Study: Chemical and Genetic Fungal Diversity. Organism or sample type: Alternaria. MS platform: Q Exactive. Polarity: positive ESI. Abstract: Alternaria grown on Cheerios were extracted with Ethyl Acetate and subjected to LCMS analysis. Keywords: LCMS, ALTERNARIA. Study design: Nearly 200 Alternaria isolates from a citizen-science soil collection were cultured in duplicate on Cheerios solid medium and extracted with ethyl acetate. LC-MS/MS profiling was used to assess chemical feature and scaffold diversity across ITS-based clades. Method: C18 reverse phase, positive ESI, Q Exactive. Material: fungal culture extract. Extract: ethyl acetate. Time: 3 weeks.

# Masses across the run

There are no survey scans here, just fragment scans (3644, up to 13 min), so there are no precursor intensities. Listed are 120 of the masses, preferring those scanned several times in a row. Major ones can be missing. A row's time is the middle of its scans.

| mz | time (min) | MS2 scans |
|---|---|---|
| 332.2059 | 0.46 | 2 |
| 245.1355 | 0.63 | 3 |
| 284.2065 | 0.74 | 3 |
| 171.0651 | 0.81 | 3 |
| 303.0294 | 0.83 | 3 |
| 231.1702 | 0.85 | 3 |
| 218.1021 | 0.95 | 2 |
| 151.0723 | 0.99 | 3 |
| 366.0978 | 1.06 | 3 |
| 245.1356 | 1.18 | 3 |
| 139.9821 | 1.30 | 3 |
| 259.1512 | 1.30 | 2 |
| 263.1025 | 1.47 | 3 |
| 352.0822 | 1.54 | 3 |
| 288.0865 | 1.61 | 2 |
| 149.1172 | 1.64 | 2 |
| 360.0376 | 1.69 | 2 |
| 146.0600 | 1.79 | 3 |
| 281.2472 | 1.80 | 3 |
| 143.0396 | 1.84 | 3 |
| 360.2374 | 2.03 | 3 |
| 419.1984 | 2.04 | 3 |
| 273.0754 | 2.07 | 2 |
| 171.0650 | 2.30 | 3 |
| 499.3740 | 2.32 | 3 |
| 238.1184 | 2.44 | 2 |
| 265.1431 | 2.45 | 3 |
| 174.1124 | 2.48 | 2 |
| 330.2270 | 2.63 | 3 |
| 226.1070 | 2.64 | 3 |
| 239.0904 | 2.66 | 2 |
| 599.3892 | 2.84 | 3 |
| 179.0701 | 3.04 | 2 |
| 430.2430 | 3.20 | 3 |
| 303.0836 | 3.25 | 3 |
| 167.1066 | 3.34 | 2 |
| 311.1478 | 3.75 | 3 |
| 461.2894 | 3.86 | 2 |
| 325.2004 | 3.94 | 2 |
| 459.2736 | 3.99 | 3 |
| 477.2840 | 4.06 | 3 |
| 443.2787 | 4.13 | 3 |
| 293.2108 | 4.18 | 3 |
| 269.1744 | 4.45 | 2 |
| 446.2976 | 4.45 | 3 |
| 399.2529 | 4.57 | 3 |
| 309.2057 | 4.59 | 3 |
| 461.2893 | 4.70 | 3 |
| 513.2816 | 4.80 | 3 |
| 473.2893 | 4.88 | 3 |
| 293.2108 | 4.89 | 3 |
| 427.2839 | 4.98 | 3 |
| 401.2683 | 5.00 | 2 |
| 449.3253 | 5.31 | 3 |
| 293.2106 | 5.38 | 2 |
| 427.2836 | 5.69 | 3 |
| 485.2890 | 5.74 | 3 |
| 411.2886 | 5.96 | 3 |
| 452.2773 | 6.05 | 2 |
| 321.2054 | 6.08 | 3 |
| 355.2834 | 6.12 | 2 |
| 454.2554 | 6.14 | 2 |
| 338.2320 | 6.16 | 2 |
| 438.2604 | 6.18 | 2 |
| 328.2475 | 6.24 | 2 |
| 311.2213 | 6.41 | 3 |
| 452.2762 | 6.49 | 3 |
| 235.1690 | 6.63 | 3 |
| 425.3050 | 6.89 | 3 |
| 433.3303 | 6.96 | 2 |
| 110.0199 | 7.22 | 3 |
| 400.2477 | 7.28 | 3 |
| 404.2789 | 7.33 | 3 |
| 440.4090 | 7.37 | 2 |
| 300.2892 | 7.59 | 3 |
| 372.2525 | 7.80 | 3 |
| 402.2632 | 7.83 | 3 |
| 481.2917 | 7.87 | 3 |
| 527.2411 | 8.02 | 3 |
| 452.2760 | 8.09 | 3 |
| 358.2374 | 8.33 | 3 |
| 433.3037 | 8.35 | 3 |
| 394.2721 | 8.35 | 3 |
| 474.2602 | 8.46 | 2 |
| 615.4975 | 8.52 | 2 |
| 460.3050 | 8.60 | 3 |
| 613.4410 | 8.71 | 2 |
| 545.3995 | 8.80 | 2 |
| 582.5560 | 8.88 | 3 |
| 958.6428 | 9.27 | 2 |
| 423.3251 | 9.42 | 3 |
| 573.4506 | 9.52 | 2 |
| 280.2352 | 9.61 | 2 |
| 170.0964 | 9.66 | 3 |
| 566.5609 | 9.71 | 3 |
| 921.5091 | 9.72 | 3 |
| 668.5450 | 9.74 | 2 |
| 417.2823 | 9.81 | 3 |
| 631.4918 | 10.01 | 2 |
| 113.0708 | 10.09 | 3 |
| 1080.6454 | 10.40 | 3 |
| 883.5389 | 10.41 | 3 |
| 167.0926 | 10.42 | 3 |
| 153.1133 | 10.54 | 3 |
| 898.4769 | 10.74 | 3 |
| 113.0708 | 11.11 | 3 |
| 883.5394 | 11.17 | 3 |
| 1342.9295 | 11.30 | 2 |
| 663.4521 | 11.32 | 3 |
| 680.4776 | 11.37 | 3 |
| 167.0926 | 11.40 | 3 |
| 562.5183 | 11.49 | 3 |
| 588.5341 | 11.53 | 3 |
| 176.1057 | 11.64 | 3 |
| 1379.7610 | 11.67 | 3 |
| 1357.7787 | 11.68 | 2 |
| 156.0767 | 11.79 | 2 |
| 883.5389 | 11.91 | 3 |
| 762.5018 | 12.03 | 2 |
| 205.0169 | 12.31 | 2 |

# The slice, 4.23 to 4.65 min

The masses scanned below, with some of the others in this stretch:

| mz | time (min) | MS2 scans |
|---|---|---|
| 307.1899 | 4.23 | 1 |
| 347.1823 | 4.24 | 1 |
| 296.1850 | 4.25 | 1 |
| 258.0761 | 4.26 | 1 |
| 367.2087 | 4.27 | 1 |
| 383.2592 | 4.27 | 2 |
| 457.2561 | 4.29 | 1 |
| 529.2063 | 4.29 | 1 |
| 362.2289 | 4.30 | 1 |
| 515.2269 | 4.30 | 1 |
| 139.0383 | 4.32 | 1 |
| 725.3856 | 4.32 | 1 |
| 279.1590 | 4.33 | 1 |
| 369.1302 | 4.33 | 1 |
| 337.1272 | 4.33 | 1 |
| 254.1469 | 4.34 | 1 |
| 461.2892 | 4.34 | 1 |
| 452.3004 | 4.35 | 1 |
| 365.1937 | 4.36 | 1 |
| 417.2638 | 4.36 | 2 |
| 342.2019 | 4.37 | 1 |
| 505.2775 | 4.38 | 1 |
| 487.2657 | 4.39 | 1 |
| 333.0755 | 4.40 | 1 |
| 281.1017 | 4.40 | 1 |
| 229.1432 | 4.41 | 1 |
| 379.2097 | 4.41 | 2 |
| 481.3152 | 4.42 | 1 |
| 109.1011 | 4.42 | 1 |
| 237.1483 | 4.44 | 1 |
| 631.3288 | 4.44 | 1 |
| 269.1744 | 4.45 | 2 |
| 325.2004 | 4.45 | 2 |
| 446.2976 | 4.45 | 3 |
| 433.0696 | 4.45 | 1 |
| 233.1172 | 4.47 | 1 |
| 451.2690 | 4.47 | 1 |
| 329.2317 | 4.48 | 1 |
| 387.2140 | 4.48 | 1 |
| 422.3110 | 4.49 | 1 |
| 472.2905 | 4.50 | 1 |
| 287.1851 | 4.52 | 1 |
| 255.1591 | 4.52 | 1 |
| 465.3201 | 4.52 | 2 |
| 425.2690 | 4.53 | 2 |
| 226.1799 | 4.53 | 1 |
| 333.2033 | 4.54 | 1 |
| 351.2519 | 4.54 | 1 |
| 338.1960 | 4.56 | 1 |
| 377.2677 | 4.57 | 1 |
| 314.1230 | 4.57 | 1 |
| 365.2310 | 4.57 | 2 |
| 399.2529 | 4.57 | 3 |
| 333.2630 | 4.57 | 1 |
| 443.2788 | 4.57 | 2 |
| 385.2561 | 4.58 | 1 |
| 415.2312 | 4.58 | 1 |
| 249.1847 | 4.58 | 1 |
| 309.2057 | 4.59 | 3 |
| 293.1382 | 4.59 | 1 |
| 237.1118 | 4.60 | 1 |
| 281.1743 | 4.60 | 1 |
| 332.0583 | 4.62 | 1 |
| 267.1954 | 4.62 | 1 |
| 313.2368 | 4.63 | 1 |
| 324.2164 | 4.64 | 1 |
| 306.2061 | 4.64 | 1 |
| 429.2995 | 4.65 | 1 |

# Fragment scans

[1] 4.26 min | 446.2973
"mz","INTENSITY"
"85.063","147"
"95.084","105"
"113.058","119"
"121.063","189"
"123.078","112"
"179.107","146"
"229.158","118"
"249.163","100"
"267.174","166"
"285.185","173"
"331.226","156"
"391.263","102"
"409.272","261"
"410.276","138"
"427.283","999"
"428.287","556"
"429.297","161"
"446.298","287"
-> Likely formula C27H40O5 ([M+H]+, ion C27H41O5+). Estimated probability 0.89. Likely class: Steroids and steroid derivatives. What was isolated is the M+1 isotope of that ion.

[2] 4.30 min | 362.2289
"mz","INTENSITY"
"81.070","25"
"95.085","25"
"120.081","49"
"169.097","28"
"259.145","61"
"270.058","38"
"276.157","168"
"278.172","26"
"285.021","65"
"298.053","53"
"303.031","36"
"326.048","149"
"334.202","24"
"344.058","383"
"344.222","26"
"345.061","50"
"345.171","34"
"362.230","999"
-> Composition C19H33NNaO4+; not identified further. This scan alone may not settle the call.

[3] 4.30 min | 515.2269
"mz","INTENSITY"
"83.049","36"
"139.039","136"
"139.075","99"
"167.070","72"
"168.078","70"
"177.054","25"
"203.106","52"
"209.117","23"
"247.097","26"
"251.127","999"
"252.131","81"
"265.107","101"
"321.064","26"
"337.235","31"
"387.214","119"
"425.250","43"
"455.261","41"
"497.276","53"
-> Ion formula probably C28H35O9+. Estimated probability 0.51.
Annotated peaks: 139.039 C7H7O3+ | 139.075 C8H11O2+ | 167.070 C9H11O3+ | 203.106 C13H15O2+ | 251.127 C14H19O4+ | 265.107 C14H17O5+

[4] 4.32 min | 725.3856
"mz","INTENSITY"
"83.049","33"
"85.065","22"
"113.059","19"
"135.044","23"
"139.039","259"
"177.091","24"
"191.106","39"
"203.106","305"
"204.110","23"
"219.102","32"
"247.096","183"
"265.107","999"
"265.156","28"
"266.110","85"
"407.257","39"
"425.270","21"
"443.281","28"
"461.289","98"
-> Low-mass fragments fit 139.039 C7H7O3+. Formula: undetermined. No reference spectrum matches.

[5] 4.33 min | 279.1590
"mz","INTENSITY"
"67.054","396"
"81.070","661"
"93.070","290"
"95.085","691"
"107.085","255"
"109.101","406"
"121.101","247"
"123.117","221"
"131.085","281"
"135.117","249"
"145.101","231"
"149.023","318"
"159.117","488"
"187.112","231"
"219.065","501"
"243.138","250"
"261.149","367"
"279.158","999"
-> Likely formula C16H22O4 ([M+H]+, ion C16H23O4+). Estimated probability 0.72.
Annotated peaks: 67.054 C5H7+ | 81.070 C6H9+ | 93.070 C7H9+ | 95.085 C7H11+ | 107.085 C8H11+ | 109.101 C8H13+ | 123.117 C9H15+ | 131.085 C10H11+ | 135.117 C10H15+ | 145.101 C11H13+ | 149.023 C8H5O3+ | 159.117 C12H15+ | 187.112 C13H15O+ loss of C3H8O3 | 243.138 C16H19O2+ loss of 2 H2O | 261.149 C16H21O3+ loss of H2O | 279.158 precursor

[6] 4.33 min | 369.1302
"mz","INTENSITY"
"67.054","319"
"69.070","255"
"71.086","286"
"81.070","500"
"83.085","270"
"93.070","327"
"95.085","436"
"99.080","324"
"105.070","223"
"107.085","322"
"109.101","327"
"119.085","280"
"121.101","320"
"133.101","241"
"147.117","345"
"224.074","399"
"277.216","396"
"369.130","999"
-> Low-mass fragments fit 147.117 C11H15+, 133.101 C10H13+, 119.085 C9H11+, 109.101 C8H13+, 107.085 C8H11+, 105.070 C8H9+, 99.080 C6H11O+, 95.085 C7H11+, 93.070 C7H9+, 83.085 C6H11+, 81.070 C6H9+, 71.086 C5H11+, 69.070 C5H9+, 67.054 C5H7+. Ranked ion formulas (unconfirmed): C17H25N2O3S2+, score 0.10. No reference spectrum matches.

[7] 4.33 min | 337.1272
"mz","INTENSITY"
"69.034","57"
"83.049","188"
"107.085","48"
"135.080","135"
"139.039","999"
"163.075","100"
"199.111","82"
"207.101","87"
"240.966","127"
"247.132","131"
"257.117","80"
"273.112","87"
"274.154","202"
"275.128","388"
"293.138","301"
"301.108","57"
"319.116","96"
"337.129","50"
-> Likely formula C17H20O7 ([M+H]+, ion C17H21O7+). Estimated probability 0.87.
Annotated peaks: 69.034 C4H5O+ | 83.049 C5H7O+ | 107.085 C8H11+ | 135.080 C9H11O+ | 139.039 C7H7O3+ | 163.075 C10H11O2+ | 199.111 C14H15O+ | 207.101 C12H15O3+ | 247.132 C15H19O3+ loss of C2H2O4 | 257.117 C16H17O3+ loss of CH4O4 | 273.112 C16H17O4+ loss of CH2O2 + H2O | 275.128 C16H19O4+ loss of CH2O3 | 293.138 C16H21O5+ loss of CO2 | 301.108 C17H17O5+ loss of 2 H2O | 319.116 C17H19O6+ loss of H2O | 337.129 precursor

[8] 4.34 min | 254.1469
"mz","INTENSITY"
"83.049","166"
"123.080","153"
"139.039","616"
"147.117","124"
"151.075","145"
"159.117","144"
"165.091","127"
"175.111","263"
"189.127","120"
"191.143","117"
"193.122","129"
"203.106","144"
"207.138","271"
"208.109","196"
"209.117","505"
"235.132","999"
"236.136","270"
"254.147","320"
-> Low-mass fragments fit 83.049 C5H7O+. Formula: undetermined. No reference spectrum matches.

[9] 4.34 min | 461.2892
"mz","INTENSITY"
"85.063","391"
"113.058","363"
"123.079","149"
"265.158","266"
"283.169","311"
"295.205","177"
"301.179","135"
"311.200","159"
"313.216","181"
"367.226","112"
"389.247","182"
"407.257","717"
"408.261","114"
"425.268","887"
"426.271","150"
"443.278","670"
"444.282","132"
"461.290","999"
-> Likely formula C27H40O6 ([M+H]+, ion C27H41O6+). Estimated probability 0.76.
Annotated peaks: 283.169 C19H23O2+ | 295.205 C21H27O+ | 301.179 C19H25O3+ | 311.200 C21H27O2+ | 313.216 C21H29O2+ | 367.226 C24H31O3+ | 389.247 C27H33O2+ | 407.257 C27H35O3+ loss of 3 H2O | 425.268 C27H37O4+ loss of 2 H2O | 443.278 C27H39O5+ loss of H2O | 461.290 precursor

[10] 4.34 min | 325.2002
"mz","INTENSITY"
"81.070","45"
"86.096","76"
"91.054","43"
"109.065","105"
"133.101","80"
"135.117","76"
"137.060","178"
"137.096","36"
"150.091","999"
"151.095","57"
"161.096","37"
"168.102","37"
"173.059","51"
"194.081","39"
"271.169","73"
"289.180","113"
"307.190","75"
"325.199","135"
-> Ion formula probably C18H29O5+. Some main peaks are unassigned, so the spectrum may be mixed.

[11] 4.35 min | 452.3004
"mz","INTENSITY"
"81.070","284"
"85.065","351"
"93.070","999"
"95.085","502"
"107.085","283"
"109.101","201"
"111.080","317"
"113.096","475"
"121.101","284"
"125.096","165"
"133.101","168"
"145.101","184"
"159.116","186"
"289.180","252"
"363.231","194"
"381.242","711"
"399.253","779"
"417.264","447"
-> Composition C25H42NO6+; not identified further. Estimated probability 1.00.
Annotated peaks: 81.070 C6H9+ | 85.065 C5H9O+ | 93.070 C7H9+ | 95.085 C7H11+ | 107.085 C8H11+ | 109.101 C8H13+ | 111.080 C7H11O+ | 113.096 C7H13O+ | 125.096 C8H13O+ | 133.101 C10H13+ | 145.101 C11H13+ | 159.116 C12H15+ | 289.180 C18H25O3+ | 363.231 C25H31O2+ | 381.242 C25H33O3+ | 399.253 C25H35O4+ loss of 2 H2O + NH3 | 417.264 C25H37O5+ loss of H2O + NH3

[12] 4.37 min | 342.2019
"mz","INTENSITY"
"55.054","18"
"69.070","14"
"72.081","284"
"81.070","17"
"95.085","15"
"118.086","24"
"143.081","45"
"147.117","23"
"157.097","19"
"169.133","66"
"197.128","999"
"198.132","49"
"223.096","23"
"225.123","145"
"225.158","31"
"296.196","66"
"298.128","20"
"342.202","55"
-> Likely formula C16H27N3O5 ([M+H]+, ion C16H28N3O5+). Estimated probability 0.84. Likely class: Carboxylic acids and derivatives.
Annotated peaks: 72.081 C4H10N+ | 143.081 C6H11N2O2+ | 169.133 C9H17N2O+ | 197.128 C10H17N2O2+ | 225.123 C11H17N2O3+ | 296.196 C15H26N3O3+ loss of CH2O2 | 342.202 precursor

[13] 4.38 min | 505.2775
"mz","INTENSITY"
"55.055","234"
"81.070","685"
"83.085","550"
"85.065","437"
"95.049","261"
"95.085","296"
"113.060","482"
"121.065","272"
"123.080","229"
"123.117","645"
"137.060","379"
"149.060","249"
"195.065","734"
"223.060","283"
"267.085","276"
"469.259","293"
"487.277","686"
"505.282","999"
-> Low-mass fragments fit 137.060 C8H9O2+, 123.117 C9H15+, 123.080 C8H11O+, 121.065 C8H9O+, 113.060 C6H9O2+, 95.085 C7H11+, 95.049 C6H7O+, 85.065 C5H9O+, 83.085 C6H11+, 81.070 C6H9+, 55.055 C4H7+. Formula: undetermined. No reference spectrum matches.

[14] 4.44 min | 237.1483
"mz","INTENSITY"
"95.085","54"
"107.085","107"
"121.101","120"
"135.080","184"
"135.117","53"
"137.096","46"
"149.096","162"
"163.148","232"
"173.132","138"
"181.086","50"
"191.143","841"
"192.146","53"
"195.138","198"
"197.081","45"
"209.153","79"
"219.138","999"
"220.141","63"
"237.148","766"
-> Likely formula C14H20O3 ([M+H]+, ion C14H21O3+). Estimated probability 0.94.
Annotated peaks: 95.085 C7H11+ | 107.085 C8H11+ | 135.080 C9H11O+ | 135.117 C10H15+ | 137.096 C9H13O+ | 149.096 C10H13O+ loss of C4H8O2 | 163.148 C12H19+ loss of C2H2O3 | 173.132 C13H17+ loss of CH2O2 + H2O | 181.086 C10H13O3+ loss of C4H8 | 191.143 C13H19O+ loss of CH2O2 | 195.138 C12H19O2+ loss of C2H2O | 209.153 C13H21O2+ loss of CO | 219.138 C14H19O2+ loss of H2O | 237.148 precursor

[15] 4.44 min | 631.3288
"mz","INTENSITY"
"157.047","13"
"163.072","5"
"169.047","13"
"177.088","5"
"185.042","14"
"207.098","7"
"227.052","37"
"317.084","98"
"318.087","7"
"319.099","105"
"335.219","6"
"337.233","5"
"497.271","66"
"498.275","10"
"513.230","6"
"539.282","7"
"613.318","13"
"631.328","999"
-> Neutral losses: H2O to 613.318. Ranked ion formulas (unconfirmed): C29H52NaO13+, score 0.67. Top candidate: [M+Na]+ of C29H52O13. Under C29H52NaO13+: peaks explained: 613.318 C29H50NaO12+, 539.282 C26H44NaO10+, 513.230 C23H38NaO11+, 497.271 C24H42NaO9+, 335.219 C18H32NaO4+, 319.099 C11H20NaO9+, 317.084 C11H18NaO9+, 227.052 C8H12NaO6+, 207.098 C10H16NaO3+, 185.042 C6H10NaO5+, 177.088 C9H14NaO2+, 169.047 C6H10NaO4+, 163.072 C8H12NaO2+, 157.047 C5H10NaO4+. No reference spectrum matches.

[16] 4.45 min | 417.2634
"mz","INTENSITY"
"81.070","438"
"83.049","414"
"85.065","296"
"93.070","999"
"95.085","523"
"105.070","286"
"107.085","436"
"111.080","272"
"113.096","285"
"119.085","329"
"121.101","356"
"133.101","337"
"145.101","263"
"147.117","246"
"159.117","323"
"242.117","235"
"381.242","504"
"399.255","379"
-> Composition C25H37O5+; not identified further. Estimated probability 1.00.
Annotated peaks: 81.070 C6H9+ | 83.049 C5H7O+ | 85.065 C5H9O+ | 93.070 C7H9+ | 95.085 C7H11+ | 105.070 C8H9+ | 107.085 C8H11+ | 111.080 C7H11O+ | 113.096 C7H13O+ | 119.085 C9H11+ | 133.101 C10H13+ | 145.101 C11H13+ | 147.117 C11H15+ | 159.117 C12H15+ | 381.242 C25H33O3+ loss of 2 H2O

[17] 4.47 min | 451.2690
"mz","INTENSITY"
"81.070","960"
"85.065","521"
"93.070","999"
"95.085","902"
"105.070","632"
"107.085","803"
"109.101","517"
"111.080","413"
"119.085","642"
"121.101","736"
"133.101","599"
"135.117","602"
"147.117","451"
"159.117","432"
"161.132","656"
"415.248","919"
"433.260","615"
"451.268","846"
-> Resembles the [M+H-2H2O]+ spectrum of a known compound (CC1CCC2(CO)C(C(=O)O)=CCCC2C1(C)CCC(CO)CCO, m/z 319.2268); the precursor differs by +C5H8O4. 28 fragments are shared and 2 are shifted. Ion formula C25H39O7+. The formula is firmer than the structure.
Annotated peaks: 81.070 C6H9+ | 85.065 C5H9O+ | 93.070 C7H9+ | 95.085 C7H11+ | 105.070 C8H9+ | 107.085 C8H11+ | 109.101 C8H13+ | 111.080 C7H11O+ | 119.085 C9H11+ | 133.101 C10H13+ | 135.117 C10H15+ | 147.117 C11H15+ | 159.117 C12H15+ | 161.132 C12H17+ | 415.248 C25H35O5+ loss of 2 H2O | 451.268 precursor

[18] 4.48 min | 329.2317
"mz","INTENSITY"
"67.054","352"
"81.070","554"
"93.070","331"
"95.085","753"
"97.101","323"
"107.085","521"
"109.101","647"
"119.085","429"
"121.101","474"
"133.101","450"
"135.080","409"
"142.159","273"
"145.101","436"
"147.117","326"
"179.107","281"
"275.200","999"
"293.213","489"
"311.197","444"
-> Composition C18H33O5+; not identified further. Estimated probability 1.00.
Annotated peaks: 67.054 C5H7+ | 81.070 C6H9+ | 93.070 C7H9+ | 95.085 C7H11+ | 97.101 C7H13+ | 107.085 C8H11+ | 109.101 C8H13+ | 119.085 C9H11+ | 133.101 C10H13+ | 135.080 C9H11O+ | 145.101 C11H13+ | 147.117 C11H15+ | 179.107 C11H15O2+ | 275.200 C18H27O2+ loss of 3 H2O

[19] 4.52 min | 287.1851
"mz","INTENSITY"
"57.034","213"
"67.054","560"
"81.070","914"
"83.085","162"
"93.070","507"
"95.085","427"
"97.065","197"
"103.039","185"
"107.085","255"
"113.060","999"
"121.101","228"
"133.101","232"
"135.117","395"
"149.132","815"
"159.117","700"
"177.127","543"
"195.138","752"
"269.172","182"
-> Composition C15H27O5+; not identified further. Estimated probability 0.97.
Annotated peaks: 57.034 C3H5O+ | 67.054 C5H7+ | 81.070 C6H9+ | 83.085 C6H11+ | 93.070 C7H9+ | 95.085 C7H11+ | 97.065 C6H9O+ | 103.039 C4H7O3+ | 107.085 C8H11+ | 113.060 C6H9O2+ | 133.101 C10H13+ | 135.117 C10H15+ | 149.132 C11H17+ | 159.117 C12H15+ | 177.127 C12H17O+ | 195.138 C12H19O2+ loss of C3H8O3

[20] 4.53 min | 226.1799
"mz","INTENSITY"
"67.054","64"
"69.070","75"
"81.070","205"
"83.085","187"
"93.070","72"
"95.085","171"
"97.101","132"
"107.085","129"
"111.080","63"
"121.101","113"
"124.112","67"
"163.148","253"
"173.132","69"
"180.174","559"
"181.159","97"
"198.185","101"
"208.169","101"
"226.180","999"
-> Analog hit: FA 13:1;O2 | [M+H-H2O]+ | delta -0.9840 | +HN -O. 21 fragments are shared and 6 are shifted. Ion formula C13H24NO2+. The scaffold is a hypothesis.
Annotated peaks: 67.054 C5H7+ | 69.070 C5H9+ | 81.070 C6H9+ | 83.085 C6H11+ | 93.070 C7H9+ | 95.085 C7H11+ | 97.101 C7H13+ | 107.085 C8H11+ | 111.080 C7H11O+ | 124.112 C8H14N+ | 163.148 C12H19+ loss of CH5NO2 | 180.174 C12H22N+ loss of CH2O2 | 181.159 C12H21O+ loss of CH3NO | 226.180 precursor

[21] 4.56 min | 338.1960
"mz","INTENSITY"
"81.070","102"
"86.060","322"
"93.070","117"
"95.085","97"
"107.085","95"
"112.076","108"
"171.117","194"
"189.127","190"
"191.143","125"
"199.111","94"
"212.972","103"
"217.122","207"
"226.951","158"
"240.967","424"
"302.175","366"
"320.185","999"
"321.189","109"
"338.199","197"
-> Composition C18H28NO5+; not identified further. Estimated probability 1.00.
Annotated peaks: 81.070 C6H9+ | 86.060 C4H8NO+ | 93.070 C7H9+ | 95.085 C7H11+ | 107.085 C8H11+ | 112.076 C6H10NO+ | 171.117 C13H15+ | 189.127 C13H17O+ | 191.143 C13H19O+ | 217.122 C14H17O2+ | 302.175 C18H24NO3+ loss of 2 H2O | 320.185 C18H26NO4+ loss of H2O | 338.199 precursor

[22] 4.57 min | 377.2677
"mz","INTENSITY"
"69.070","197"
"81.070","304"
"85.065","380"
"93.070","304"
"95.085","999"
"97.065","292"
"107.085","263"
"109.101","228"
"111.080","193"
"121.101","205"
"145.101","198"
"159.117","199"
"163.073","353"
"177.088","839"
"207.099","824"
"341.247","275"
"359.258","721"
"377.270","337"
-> Composition C23H37O4+; not identified further. Estimated probability 1.00.
Annotated peaks: 69.070 C5H9+ | 81.070 C6H9+ | 85.065 C5H9O+ | 93.070 C7H9+ | 95.085 C7H11+ | 97.065 C6H9O+ | 107.085 C8H11+ | 109.101 C8H13+ | 111.080 C7H11O+ | 145.101 C11H13+ | 159.117 C12H15+ | 341.247 C23H33O2+ loss of 2 H2O | 359.258 C23H35O3+ loss of H2O | 377.270 precursor

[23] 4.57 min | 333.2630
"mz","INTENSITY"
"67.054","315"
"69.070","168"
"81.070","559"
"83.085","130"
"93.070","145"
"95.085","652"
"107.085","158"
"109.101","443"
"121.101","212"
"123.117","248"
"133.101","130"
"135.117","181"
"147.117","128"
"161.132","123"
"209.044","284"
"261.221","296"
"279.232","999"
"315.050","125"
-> Likely formula C18H36O5 ([M+H]+, ion C18H37O5+). Estimated probability 0.98.
Annotated peaks: 67.054 C5H7+ | 69.070 C5H9+ | 81.070 C6H9+ | 83.085 C6H11+ | 93.070 C7H9+ | 95.085 C7H11+ | 107.085 C8H11+ | 109.101 C8H13+ | 123.117 C9H15+ | 133.101 C10H13+ | 135.117 C10H15+ | 147.117 C11H15+ | 161.132 C12H17+ | 261.221 C18H29O+ | 279.232 C18H31O2+ loss of 3 H2O

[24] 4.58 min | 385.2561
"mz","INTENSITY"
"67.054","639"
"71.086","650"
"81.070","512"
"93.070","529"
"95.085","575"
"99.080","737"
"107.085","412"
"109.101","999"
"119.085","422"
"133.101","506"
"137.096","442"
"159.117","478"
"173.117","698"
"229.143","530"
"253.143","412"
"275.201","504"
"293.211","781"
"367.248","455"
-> Tentatively the lipid MG 18:3;O2 (C21H36O6, [M+H]+). Estimated probability 0.59.
Annotated peaks: 67.054 C5H7+ | 71.086 C5H11+ | 81.070 C6H9+ | 93.070 C7H9+ | 95.085 C7H11+ | 99.080 C6H11O+ | 107.085 C8H11+ | 109.101 C8H13+ | 119.085 C9H11+ | 133.101 C10H13+ | 137.096 C9H13O+ | 159.117 C12H15+ | 173.117 C9H17O3+ | 229.143 C12H21O4+ | 253.143 C14H21O4+ | 275.201 C18H27O2+ | 293.211 C18H29O3+ loss of C3H8O3 | 367.248 C21H35O5+ loss of H2O

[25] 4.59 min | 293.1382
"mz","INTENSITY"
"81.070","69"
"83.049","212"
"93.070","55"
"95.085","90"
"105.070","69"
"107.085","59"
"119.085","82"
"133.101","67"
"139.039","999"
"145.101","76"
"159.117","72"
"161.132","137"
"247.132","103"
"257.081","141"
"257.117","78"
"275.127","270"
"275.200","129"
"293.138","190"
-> Composition C16H21O5+; not identified further. Estimated probability 0.98.
Annotated peaks: 81.070 C6H9+ | 83.049 C5H7O+ | 93.070 C7H9+ | 95.085 C7H11+ | 105.070 C8H9+ | 107.085 C8H11+ | 119.085 C9H11+ | 133.101 C10H13+ | 139.039 C7H7O3+ | 145.101 C11H13+ | 159.117 C12H15+ | 161.132 C12H17+ | 247.132 C15H19O3+ loss of CH2O2 | 257.117 C16H17O3+ loss of 2 H2O | 275.127 C16H19O4+ loss of H2O | 293.138 precursor

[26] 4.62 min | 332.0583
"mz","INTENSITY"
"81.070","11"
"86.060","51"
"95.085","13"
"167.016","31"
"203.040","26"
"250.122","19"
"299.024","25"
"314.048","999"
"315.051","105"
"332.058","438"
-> Ion formula probably C16H14NO5S+. Estimated probability 0.51.
Chance of each structure for C16H13NO5S [M+H]+: Altenusinoide B, COc1cc(O)c(C(=O)O)c(-c2cc(O)c3ncsc3c2C)c1, p=0.17 | Altenusinoide A, COc1cc(O)c(C(=O)O)c(-c2c(C)cc(O)c3ncsc23)c1, p=0.10 | not listed, p=0.73
Annotated peaks: 86.060 C4H8NO+ | 314.048 C16H12NO4S+ loss of H2O | 332.058 precursor

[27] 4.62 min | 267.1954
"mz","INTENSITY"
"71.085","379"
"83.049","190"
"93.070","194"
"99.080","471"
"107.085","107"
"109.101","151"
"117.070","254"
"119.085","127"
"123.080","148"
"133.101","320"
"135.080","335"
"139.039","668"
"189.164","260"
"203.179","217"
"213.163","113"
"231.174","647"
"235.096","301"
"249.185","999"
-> Likely formula C16H26O3 ([M+H]+, ion C16H27O3+). Estimated probability 0.79.
Annotated peaks: 71.085 C5H11+ | 83.049 C5H7O+ | 93.070 C7H9+ | 99.080 C6H11O+ | 107.085 C8H11+ | 109.101 C8H13+ | 117.070 C9H9+ | 119.085 C9H11+ | 123.080 C8H11O+ | 133.101 C10H13+ | 135.080 C9H11O+ | 139.039 C7H7O3+ | 189.164 C14H21+ loss of C2H6O3 | 203.179 C15H23+ loss of CH2O2 + H2O | 213.163 C16H21+ loss of 3 H2O | 231.174 C16H23O+ loss of 2 H2O | 249.185 C16H25O2+ loss of H2O

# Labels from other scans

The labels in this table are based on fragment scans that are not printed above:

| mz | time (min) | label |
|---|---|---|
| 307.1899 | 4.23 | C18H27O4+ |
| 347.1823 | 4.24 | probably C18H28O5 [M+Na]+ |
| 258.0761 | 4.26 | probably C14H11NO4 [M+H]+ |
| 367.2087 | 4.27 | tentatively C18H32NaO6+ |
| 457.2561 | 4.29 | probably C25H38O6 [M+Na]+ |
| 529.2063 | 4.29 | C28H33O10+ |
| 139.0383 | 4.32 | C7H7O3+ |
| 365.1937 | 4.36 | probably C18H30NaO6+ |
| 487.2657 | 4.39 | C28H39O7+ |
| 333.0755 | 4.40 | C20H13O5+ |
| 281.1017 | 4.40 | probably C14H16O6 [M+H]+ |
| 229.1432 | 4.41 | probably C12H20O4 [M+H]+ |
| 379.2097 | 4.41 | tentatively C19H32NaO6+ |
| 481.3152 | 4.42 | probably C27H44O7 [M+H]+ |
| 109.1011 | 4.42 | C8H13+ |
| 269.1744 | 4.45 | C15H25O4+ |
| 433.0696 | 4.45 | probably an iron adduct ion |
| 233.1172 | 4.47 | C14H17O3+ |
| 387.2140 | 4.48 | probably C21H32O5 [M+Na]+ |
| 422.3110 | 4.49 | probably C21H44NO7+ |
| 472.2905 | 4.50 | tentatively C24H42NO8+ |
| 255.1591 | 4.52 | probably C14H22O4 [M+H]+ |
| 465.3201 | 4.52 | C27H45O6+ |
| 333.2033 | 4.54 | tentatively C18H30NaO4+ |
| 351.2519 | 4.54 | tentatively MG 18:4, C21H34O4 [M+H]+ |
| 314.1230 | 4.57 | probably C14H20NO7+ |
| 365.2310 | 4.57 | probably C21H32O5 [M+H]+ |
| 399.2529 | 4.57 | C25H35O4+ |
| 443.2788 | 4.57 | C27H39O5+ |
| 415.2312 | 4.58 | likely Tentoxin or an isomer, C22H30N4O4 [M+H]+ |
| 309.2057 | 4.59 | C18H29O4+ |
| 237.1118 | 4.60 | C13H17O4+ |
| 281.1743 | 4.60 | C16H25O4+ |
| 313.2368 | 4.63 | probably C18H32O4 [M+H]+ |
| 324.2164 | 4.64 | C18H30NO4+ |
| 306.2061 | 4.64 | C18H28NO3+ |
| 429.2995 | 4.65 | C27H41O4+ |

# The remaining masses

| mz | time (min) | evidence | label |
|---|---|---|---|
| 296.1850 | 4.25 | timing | probably [M+NH4]+ of the molecule that gives 279.1590 (C16H22O4) |
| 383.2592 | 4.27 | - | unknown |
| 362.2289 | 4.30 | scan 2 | probably C19H33NNaO4+ |
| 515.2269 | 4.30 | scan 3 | tentatively C28H35O9+ |
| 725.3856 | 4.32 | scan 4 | unknown |
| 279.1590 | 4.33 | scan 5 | probably C16H22O4 [M+H]+ |
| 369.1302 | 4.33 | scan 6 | unknown |
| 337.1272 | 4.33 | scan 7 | probably C17H20O7 [M+H]+ |
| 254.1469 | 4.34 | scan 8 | unknown |
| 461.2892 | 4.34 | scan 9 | probably C27H40O6 [M+H]+ |
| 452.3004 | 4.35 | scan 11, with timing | probably [M+NH4]+ of the molecule that gives 457.2561 (C25H38O6) |
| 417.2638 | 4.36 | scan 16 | C25H37O5+ |
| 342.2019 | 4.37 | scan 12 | probably C16H27N3O5 [M+H]+ |
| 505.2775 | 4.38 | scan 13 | unknown |
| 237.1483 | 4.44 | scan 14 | probably C14H20O3 [M+H]+ |
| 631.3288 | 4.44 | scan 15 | unknown |
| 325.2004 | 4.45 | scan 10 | tentatively C18H29O5+ (the spectrum may be mixed) |
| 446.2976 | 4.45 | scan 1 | perhaps an isotope peak of C27H41O5+ |
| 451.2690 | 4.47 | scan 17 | C25H39O7+ |
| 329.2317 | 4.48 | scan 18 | C18H33O5+ |
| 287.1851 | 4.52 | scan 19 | C15H27O5+ |
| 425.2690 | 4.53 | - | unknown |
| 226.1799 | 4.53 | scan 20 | C13H24NO2+ |
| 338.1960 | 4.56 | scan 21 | C18H28NO5+ |
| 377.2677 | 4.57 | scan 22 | C23H37O4+ |
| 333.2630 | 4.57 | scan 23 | probably C18H36O5 [M+H]+ |
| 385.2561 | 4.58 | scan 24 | tentatively MG 18:3;O2, C21H36O6 [M+H]+ |
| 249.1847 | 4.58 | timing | probably [M+H-H2O]+ of the molecule that gives 267.1954 (C16H26O3) |
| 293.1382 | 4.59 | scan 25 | C16H21O5+ |
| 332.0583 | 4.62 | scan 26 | tentatively C16H14NO5S+ |
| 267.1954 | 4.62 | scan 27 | probably C16H26O3 [M+H]+ |

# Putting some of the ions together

- At 4.29 min, 2 masses probably come from one molecule, C25H38O6: 457.2561 [M+Na]+ and 452.3004 [M+NH4]+.
- At 4.33 min, 2 masses probably come from one molecule, C16H22O4: 279.1590 [M+H]+ and 296.1850 [M+NH4]+.
- At 4.62 min, 2 masses probably come from one molecule, C16H26O3: 267.1954 [M+H]+ and 249.1847 [M+H-H2O]+.